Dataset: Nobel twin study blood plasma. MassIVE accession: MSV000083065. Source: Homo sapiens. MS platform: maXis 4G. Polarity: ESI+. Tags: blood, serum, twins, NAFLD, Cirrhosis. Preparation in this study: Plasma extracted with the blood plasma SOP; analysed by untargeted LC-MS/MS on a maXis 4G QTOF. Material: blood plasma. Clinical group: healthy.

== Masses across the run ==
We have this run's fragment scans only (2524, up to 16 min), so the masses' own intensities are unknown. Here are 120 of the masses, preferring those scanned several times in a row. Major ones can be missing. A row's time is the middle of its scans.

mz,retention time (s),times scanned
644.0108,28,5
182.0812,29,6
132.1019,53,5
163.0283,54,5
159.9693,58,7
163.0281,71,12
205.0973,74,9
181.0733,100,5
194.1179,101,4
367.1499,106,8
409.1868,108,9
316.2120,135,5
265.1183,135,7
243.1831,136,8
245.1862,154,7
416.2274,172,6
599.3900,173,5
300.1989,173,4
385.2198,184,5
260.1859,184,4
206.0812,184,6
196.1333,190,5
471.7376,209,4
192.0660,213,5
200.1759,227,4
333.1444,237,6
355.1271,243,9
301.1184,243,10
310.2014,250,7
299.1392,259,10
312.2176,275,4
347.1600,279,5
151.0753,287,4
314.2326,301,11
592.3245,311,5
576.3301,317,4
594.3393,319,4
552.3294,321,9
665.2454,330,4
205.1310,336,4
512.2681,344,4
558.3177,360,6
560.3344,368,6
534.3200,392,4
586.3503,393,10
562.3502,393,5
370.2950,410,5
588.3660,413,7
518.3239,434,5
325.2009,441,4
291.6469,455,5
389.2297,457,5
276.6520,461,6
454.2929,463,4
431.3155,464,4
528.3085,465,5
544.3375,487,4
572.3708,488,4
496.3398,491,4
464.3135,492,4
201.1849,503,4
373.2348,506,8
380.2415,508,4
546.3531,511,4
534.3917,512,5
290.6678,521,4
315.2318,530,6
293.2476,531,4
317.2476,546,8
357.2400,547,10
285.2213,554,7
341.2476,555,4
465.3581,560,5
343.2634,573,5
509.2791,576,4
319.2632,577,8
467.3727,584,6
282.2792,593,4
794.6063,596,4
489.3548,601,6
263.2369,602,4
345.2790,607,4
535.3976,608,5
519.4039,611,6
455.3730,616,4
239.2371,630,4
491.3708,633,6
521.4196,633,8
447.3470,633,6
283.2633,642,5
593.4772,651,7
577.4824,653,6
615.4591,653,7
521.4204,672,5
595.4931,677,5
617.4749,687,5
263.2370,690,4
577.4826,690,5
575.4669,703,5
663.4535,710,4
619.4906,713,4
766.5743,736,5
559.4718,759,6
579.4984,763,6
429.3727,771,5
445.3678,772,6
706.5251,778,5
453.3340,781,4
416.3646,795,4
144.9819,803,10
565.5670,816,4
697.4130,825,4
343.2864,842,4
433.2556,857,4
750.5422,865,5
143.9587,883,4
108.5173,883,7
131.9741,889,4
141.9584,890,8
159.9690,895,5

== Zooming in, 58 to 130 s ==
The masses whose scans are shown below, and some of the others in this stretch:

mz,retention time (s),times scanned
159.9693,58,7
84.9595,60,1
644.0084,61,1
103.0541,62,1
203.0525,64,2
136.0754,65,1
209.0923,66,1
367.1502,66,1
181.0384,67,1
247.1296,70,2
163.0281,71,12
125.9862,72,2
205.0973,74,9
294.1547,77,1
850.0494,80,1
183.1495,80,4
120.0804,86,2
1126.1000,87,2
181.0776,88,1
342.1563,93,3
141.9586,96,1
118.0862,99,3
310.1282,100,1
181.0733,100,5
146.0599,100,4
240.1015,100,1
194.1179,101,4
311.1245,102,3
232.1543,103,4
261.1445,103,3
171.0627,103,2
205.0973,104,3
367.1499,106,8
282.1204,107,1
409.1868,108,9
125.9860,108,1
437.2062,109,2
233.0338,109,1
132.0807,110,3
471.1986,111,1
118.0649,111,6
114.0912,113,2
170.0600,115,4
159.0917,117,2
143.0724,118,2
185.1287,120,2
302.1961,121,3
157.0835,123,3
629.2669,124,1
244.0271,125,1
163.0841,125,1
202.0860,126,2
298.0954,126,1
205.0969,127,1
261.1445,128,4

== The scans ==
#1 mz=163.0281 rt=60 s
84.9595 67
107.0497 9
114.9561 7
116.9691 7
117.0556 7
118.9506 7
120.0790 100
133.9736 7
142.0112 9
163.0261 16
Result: Likely inorganic or metal-containing ion. This scan alone may not settle the call. (p = 0.78)

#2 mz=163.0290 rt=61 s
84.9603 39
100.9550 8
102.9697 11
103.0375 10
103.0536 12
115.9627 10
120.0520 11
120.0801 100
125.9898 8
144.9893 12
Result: Likely inorganic or metal-containing ion. This scan alone may not settle the call. (p = 0.58)

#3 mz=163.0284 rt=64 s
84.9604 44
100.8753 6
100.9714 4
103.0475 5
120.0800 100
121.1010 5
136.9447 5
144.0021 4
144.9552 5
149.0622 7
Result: Likely inorganic or metal-containing ion. This scan alone may not settle the call. (p = 0.78)

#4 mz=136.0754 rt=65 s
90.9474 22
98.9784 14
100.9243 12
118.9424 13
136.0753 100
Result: Ion formula probably C8H10NO+. This scan alone may not settle the call.

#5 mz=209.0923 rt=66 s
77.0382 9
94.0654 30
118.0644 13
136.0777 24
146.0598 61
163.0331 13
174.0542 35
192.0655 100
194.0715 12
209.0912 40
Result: Kynurenine, Nc1ccccc1C(=O)CC(N)C(=O)O; C10H12N2O3, [M+H]+. No standard was run. (p = 0.91). Class: Organooxygen compounds.
Ranked candidates for C10H12N2O3 [M+H]+: Kynurenine, Nc1ccccc1C(=O)CC(N)C(=O)O (0.91) | none of these (0.09)
Assigned peaks: 77.0382: C6H5+ phenyl | 94.0654: C6H8N+ (*c1ccccc1N) | 118.0644: C8H8N+ (loss of C2H5NO3) | 146.0598: C9H8NO+ (loss of CH5NO2) | 174.0542: C10H8NO2+ (loss of H2O + NH3) | 192.0655: C10H10NO3+ (loss of NH3) | 209.0912: C10H13N2O3+ (precursor)

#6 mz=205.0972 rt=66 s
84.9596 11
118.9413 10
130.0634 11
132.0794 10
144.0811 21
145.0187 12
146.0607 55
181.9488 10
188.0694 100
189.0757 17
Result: Likely formula C11H12N2O2 ([M+H]+, ion C11H13N2O2+). (p = 0.90).
Ranked candidates for C11H12N2O2 [M+H]+: Tryptophan, NC(Cc1c[nH]c2ccccc12)C(=O)O (0.22) | 2-(1H-indol-3-ylmethylamino)acetic acid, O=C(O)CNCc1c[nH]c2ccccc12 (0.13) | none of these (0.65)
Assigned peaks: 144.0811: C10H10N+ (loss of CH3NO2) | 146.0607: C9H8NO+ (loss of C2H5NO) | 188.0694: C11H10NO2+ (loss of NH3)

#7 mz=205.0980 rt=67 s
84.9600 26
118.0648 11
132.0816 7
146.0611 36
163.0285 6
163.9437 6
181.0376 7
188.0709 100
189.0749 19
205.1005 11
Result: Neutral losses: NH3 to 188.0709. Fragments with one fitting formula: 118.0648 C8H8N+.

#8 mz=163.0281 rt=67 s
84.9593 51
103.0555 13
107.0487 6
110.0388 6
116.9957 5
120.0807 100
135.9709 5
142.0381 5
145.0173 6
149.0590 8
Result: Likely inorganic or metal-containing ion. This scan alone may not settle the call. (p = 0.78)

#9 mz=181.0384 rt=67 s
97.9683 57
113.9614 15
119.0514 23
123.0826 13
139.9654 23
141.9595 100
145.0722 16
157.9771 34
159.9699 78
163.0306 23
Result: Likely inorganic or metal-containing ion. (p = 0.65)

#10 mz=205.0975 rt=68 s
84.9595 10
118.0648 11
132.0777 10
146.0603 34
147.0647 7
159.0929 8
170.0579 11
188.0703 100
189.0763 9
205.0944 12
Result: Likely formula C11H12N2O2 ([M+H]+, ion C11H13N2O2+). This scan alone may not settle the call. (p = 0.90).
Ranked candidates for C11H12N2O2 [M+H]+: 2-(1H-indol-3-ylmethylamino)acetic acid, O=C(O)CNCc1c[nH]c2ccccc12 (0.46) | Tryptophan, NC(Cc1c[nH]c2ccccc12)C(=O)O (0.08) | none of these (0.46)
Assigned peaks: 118.0648: C8H8N+ (loss of C3H5NO2) | 146.0603: C9H8NO+ (loss of C2H5NO) | 188.0703: C11H10NO2+ (loss of NH3)

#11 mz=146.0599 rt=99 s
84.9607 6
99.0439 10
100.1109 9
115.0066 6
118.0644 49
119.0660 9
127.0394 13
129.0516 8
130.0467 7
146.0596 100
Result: Ion formula probably C9H8NO+.

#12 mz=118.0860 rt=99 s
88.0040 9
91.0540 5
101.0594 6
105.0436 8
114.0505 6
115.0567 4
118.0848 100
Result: Ion formula probably C5H12NO2+.

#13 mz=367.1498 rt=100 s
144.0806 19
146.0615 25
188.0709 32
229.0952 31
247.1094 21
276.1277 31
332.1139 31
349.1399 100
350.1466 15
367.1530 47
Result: Ion formula probably C17H23N2O7+. This scan alone may not settle the call. (p = 0.78).
Ranked candidates for C17H22N2O7 [M+H]+: N-(1-Deoxy-1-fructosyl)tryptophan, O=C(O)C(Cc1c[nH]c2ccccc12)NCC1(O)OC(CO)C(O)C1O (0.14) | none of these (0.86)
Assigned peaks: 144.0806: C10H10N+ | 188.0709: C11H10NO2+ (loss of C6H13NO5) | 229.0952: C10H15NO5+• | 349.1399: C17H21N2O6+ (loss of H2O) | 350.1466: C17H22N2O6+• | 367.1530: C17H23N2O7+ (precursor)

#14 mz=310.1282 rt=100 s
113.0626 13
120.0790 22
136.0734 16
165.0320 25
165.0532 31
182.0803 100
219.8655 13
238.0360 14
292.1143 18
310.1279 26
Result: Likely formula C15H19NO6 ([M+H]+, ion C15H20NO6+).

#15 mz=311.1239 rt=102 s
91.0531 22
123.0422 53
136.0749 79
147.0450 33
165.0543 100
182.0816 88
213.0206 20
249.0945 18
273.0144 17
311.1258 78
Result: Neutral losses: C5H7NO3 to 182.0816.

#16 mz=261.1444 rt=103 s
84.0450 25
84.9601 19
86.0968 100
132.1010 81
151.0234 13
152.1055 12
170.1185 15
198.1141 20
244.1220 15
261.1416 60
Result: Neutral losses: C5H7NO3 to 132.1010. Fragments with one fitting formula: 86.0968 C5H12N+. Commonly read as 86.0968 (leucine or isoleucine immonium), though other structures fit.

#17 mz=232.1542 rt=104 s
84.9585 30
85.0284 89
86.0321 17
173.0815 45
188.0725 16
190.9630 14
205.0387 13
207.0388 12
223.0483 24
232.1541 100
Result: The ion is C11H22NO4+.

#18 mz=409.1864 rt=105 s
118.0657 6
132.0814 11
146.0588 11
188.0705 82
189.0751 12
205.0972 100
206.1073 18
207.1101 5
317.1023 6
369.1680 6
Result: The ion is C22H25N4O4+. (p = 0.96).
Assigned peaks: 118.0657: C8H8N+ | 132.0814: C9H10N+ | 146.0588: C7H6N4+• | 188.0705: C11H10NO2+ | 205.0972: C11H13N2O2+

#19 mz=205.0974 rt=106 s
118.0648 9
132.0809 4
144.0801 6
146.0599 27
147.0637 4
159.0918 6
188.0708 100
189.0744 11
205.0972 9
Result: Neutral formula C11H12N2O2 ([M+H]+); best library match Tryptophan, SMILES NC(Cc1c[nH]c2ccccc12)C(=O)O. Could also be O=C(O)CNCc1c[nH]c2ccccc12. Belongs to Indoles and derivatives.
Assigned peaks: 118.0648: C8H8N+ (loss of C3H5NO2) | 132.0809: C9H10N+ (loss of C2H3NO2) | 144.0801: C10H10N+ (loss of CH3NO2) | 146.0599: C9H8NO+ (loss of C2H5NO) | 159.0918: C10H11N2+ (loss of CH2O2) | 188.0708: C11H10NO2+ (loss of NH3) | 205.0972: C11H13N2O2+ (precursor)

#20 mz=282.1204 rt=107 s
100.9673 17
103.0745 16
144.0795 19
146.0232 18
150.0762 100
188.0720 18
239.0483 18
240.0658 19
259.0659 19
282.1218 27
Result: Ion formula probably C11H16N5O4+. This scan alone may not settle the call.

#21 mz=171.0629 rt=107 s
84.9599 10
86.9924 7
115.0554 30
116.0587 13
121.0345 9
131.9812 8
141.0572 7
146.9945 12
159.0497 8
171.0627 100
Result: Unknown.

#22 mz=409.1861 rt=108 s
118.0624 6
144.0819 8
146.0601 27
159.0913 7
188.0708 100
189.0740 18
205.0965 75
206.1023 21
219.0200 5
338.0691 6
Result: Comes out with scan 19, and the two masses fit one molecule, C11H12N2O2, as [M+H]+ there and [2M+H]+ here. So this ion is probably C22H25N4O4+.
Assigned peaks: 146.0601: C9H8NO+ | 159.0913: C10H11N2+ | 188.0708: C11H10NO2+ | 205.0965: C11H13N2O2+

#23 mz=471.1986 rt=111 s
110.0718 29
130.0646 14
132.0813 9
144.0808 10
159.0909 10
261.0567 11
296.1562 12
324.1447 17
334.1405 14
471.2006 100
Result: Ion formula probably C22H27N6O6+. (p = 0.80).
Ranked candidates for C22H26N6O6 [M+H]+: NC(Cc1cnc[nH]1)C(=O)NC(Cc1c[nH]c2ccccc12)C(=O)NC(CCC(=O)O)C(=O)O (0.15) | NC(Cc1cnc[nH]1)C(=O)NC(CCC(=O)O)C(=O)NC(Cc1c[nH]c2ccccc12)C(=O)O (0.05) | CC(O)C(NC(=O)C(Cc1cnc[nH]1)NC(=O)C(Cc1c[nH]c2ccccc12)NC=O)C(=O)O (in silico) (0.03) | none of these (0.77)
Assigned peaks: 110.0718: C5H8N3+ | 130.0646: C9H8N+ | 132.0813: C9H10N+ | 144.0808: C10H10N+ | 159.0909: C10H11N2+ | 471.2006: C22H27N6O6+ (precursor)

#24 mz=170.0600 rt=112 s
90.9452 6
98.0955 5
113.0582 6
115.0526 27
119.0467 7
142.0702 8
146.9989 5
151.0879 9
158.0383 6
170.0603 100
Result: The ion is C11H8NO+. This scan alone may not settle the call.

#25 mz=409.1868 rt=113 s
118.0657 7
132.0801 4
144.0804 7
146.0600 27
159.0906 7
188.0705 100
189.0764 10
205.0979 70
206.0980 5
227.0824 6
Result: Comes out with scan 19, and the two masses fit one molecule, C11H12N2O2, as [M+H]+ there and [2M+H]+ here. That would make the ion C22H25N4O4+.
Assigned peaks: 118.0657: C8H8N+ | 132.0801: C9H10N+ | 144.0804: C10H10N+ | 146.0600: C9H8NO+ | 159.0906: C10H11N2+ | 188.0705: C11H10NO2+ | 205.0979: C11H13N2O2+

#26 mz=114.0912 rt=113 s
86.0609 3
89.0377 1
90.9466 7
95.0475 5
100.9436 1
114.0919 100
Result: Likely formula C6H11NO ([M+H]+, ion C6H12NO+).

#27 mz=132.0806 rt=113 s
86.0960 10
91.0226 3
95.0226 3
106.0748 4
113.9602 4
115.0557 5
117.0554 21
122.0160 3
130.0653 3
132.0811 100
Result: The ion is C9H10N+. This scan alone may not settle the call.

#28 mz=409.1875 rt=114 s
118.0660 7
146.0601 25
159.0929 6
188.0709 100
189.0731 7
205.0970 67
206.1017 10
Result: Appears at about the same time as scan 19, and the two masses fit one molecule, C11H12N2O2, as [M+H]+ there and [2M+H]+ here. So this ion is probably C22H25N4O4+.
Assigned peaks: 146.0601: C9H8NO+ | 188.0709: C11H10NO2+ | 205.0970: C11H13N2O2+

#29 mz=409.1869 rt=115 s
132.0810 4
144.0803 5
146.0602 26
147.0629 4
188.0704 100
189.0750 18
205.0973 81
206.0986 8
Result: Comes out with scan 19, and the two masses fit one molecule, C11H12N2O2, as [M+H]+ there and [2M+H]+ here. The ion is then C22H25N4O4+.
Assigned peaks: 144.0803: C10H10N+ | 146.0602: C9H8NO+ | 188.0704: C11H10NO2+ | 205.0973: C11H13N2O2+

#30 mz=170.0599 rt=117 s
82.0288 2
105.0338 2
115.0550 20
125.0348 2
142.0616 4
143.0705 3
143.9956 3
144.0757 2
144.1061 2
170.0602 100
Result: The ion is C11H8NO+. (p = 0.97).
Assigned peaks: 82.0288: C4H4NO+ (loss of C7H4) | 105.0338: C7H5O+ (loss of C4H3N) | 115.0550: C9H7+ (loss of C2HNO) | 170.0602: C11H8NO+ (precursor)

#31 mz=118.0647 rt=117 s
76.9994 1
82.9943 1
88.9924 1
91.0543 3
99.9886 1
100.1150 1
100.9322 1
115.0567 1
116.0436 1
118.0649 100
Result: The ion is C8H8N+. This scan alone may not settle the call.

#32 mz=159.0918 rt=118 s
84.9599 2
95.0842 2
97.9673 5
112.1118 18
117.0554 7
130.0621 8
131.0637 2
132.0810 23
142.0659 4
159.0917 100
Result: The ion is C10H11N2+. This scan alone may not settle the call.

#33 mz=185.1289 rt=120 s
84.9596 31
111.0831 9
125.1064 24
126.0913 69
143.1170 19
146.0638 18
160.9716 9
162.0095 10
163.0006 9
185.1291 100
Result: Likely formula C9H16N2O2 ([M+H]+, ion C9H17N2O2+). This scan alone may not settle the call. (p = 0.83).
Ranked candidates for C9H16N2O2 [M+H]+: N-[3-(2-oxopyrrolidin-1-yl)propyl]acetamide, CC(=O)NCCCN1CCCC1=O (0.40) | none of these (0.60)
Assigned peaks: 125.1064: C7H13N2+ (loss of C2H4O2) | 126.0913: C7H12NO+ (loss of C2H5NO) | 143.1170: C7H15N2O+ (loss of C2H2O) | 185.1291: C9H17N2O2+ (precursor)

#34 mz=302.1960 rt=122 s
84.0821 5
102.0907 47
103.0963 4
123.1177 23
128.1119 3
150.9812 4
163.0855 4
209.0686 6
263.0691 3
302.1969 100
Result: Likely formula C15H27NO5 ([M+H]+, ion C15H28NO5+). (p = 0.72).
Ranked candidates for C15H27NO5 [M+H]+: CC1(C)CC(OC(=O)CCC(=O)O)CC(C)(C)N1CCO (0.15) | CCON1C(C)(C)CC(OC(=O)CCC(=O)O)CC1(C)C (0.03) | none of these (0.82)
Assigned peaks: 102.0907: C5H12NO+ | 302.1969: C15H28NO5+ (precursor)

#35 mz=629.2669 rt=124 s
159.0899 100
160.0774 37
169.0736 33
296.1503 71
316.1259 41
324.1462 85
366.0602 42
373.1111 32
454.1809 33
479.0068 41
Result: Not annotated.

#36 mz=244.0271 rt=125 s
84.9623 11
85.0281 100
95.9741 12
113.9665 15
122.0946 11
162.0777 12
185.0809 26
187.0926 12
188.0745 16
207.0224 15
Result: Fragments with one fitting formula: 85.0281 C4H5O2+.

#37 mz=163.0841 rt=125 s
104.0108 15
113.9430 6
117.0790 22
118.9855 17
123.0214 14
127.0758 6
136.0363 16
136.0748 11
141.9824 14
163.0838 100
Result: Neutral losses: CH2O2 to 117.0790, C3H9N to 104.0108.

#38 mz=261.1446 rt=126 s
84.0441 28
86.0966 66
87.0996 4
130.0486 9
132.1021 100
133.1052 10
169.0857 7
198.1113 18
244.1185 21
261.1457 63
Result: Putatively gamma-Glutamylleucine (C11H20N2O5, [M+H]+): CC(C)CC(N=C(O)CCC(N)C(=O)O)C(=O)O Stereochemistry is not determined. Belongs to Organic acids and derivatives / Carboxylic acids and derivatives.
Assigned peaks: 84.0441: C4H6NO+ (loss of C7H15NO4) | 86.0966: C5H12N+ (loss of C6H9NO5) | 132.1021: C6H14NO2+ (loss of C5H7NO3) | 169.0857: C9H13O3+ (loss of C2H8N2O2) | 198.1113: C10H16NO3+ (loss of CH5NO2) | 244.1185: C11H18NO5+ (loss of NH3) | 261.1457: C11H21N2O5+ (precursor)

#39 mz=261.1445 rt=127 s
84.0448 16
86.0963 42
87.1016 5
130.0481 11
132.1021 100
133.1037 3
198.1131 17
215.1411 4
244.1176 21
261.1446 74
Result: Putatively gamma-Glutamylleucine (C11H20N2O5, [M+H]+): O=C(O)C(CC(C)C)N=C(O)CCC(N)C(=O)O A positional isomer or stereoisomer could give the same spectrum. (Organic acids and derivatives > Carboxylic acids and derivatives).
Assigned peaks: 84.0448: C4H6NO+ (loss of C7H15NO4) | 86.0963: C5H12N+ (loss of C6H9NO5) | 132.1021: C6H14NO2+ (loss of C5H7NO3) | 198.1131: C10H16NO3+ (loss of CH5NO2) | 244.1176: C11H18NO5+ (loss of NH3) | 261.1446: C11H21N2O5+ (precursor)

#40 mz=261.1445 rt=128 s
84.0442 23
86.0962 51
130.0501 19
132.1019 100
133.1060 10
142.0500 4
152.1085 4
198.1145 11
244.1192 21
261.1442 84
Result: [M+H]+ of gamma-Glutamylleucine (C11H20N2O5); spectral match. CC(C)CC(N=C(O)CCC(N)C(=O)O)C(=O)O No standard was run, so an isomer is possible. Belongs to Carboxylic acids and derivatives.
Assigned peaks: 84.0442: C4H6NO+ (loss of C7H15NO4) | 86.0962: C5H12N+ (loss of C6H9NO5) | 130.0501: C5H8NO3+ (loss of C6H13NO2) | 132.1019: C6H14NO2+ (loss of C5H7NO3) | 142.0500: C6H8NO3+ (loss of C5H13NO2) | 261.1442: C11H21N2O5+ (precursor)

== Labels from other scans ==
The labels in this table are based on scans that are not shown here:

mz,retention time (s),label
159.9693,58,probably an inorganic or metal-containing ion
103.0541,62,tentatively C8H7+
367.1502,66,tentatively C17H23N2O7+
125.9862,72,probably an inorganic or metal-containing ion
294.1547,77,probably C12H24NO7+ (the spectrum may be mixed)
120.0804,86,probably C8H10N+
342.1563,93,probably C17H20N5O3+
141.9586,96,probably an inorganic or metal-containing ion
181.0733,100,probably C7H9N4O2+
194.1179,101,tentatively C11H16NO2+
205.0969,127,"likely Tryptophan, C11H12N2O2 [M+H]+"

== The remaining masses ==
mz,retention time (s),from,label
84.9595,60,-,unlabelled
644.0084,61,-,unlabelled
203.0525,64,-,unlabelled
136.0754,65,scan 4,tentatively C8H10NO+
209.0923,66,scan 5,"Kynurenine, C10H12N2O3 [M+H]+"
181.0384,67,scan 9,probably an inorganic or metal-containing ion
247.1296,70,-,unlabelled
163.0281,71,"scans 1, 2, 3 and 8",probably an inorganic or metal-containing ion
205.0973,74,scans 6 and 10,probably C11H12N2O2 [M+H]+
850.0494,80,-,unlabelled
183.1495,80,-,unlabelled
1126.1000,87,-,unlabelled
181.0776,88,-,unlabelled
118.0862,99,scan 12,tentatively C5H12NO2+
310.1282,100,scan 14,probably C15H19NO6 [M+H]+
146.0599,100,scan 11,tentatively C9H8NO+
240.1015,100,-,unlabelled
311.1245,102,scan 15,unlabelled
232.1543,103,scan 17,probably C11H22NO4+
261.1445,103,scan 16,unlabelled
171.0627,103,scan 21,unlabelled
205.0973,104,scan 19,"putatively Tryptophan or an isomer, C11H12N2O2 [M+H]+"
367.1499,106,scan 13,tentatively C17H23N2O7+
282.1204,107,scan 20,tentatively C11H16N5O4+
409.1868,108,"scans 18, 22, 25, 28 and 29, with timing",probably [2M+H]+ of the molecule that gives 205.0973 (putatively Tryptophan or an isomer)
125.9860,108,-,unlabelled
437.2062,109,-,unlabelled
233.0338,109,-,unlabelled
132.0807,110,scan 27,probably C9H10N+
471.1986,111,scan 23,tentatively C22H27N6O6+
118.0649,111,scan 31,probably C8H8N+
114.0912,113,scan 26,probably C6H11NO [M+H]+
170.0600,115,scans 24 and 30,probably C11H8NO+
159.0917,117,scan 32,probably C10H11N2+
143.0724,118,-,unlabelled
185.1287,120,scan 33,probably C9H16N2O2 [M+H]+
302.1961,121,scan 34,probably C15H27NO5 [M+H]+
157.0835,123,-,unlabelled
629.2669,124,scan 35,unlabelled
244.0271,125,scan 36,unlabelled
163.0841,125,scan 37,unlabelled
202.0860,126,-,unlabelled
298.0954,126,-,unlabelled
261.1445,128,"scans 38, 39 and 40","putatively gamma-Glutamylleucine or an isomer, C11H20N2O5 [M+H]+"

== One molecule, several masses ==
- At 104 s, 2 masses probably come from one molecule, putatively Tryptophan or an isomer (C11H12N2O2): 205.0973 [M+H]+ and 409.1868 [2M+H]+.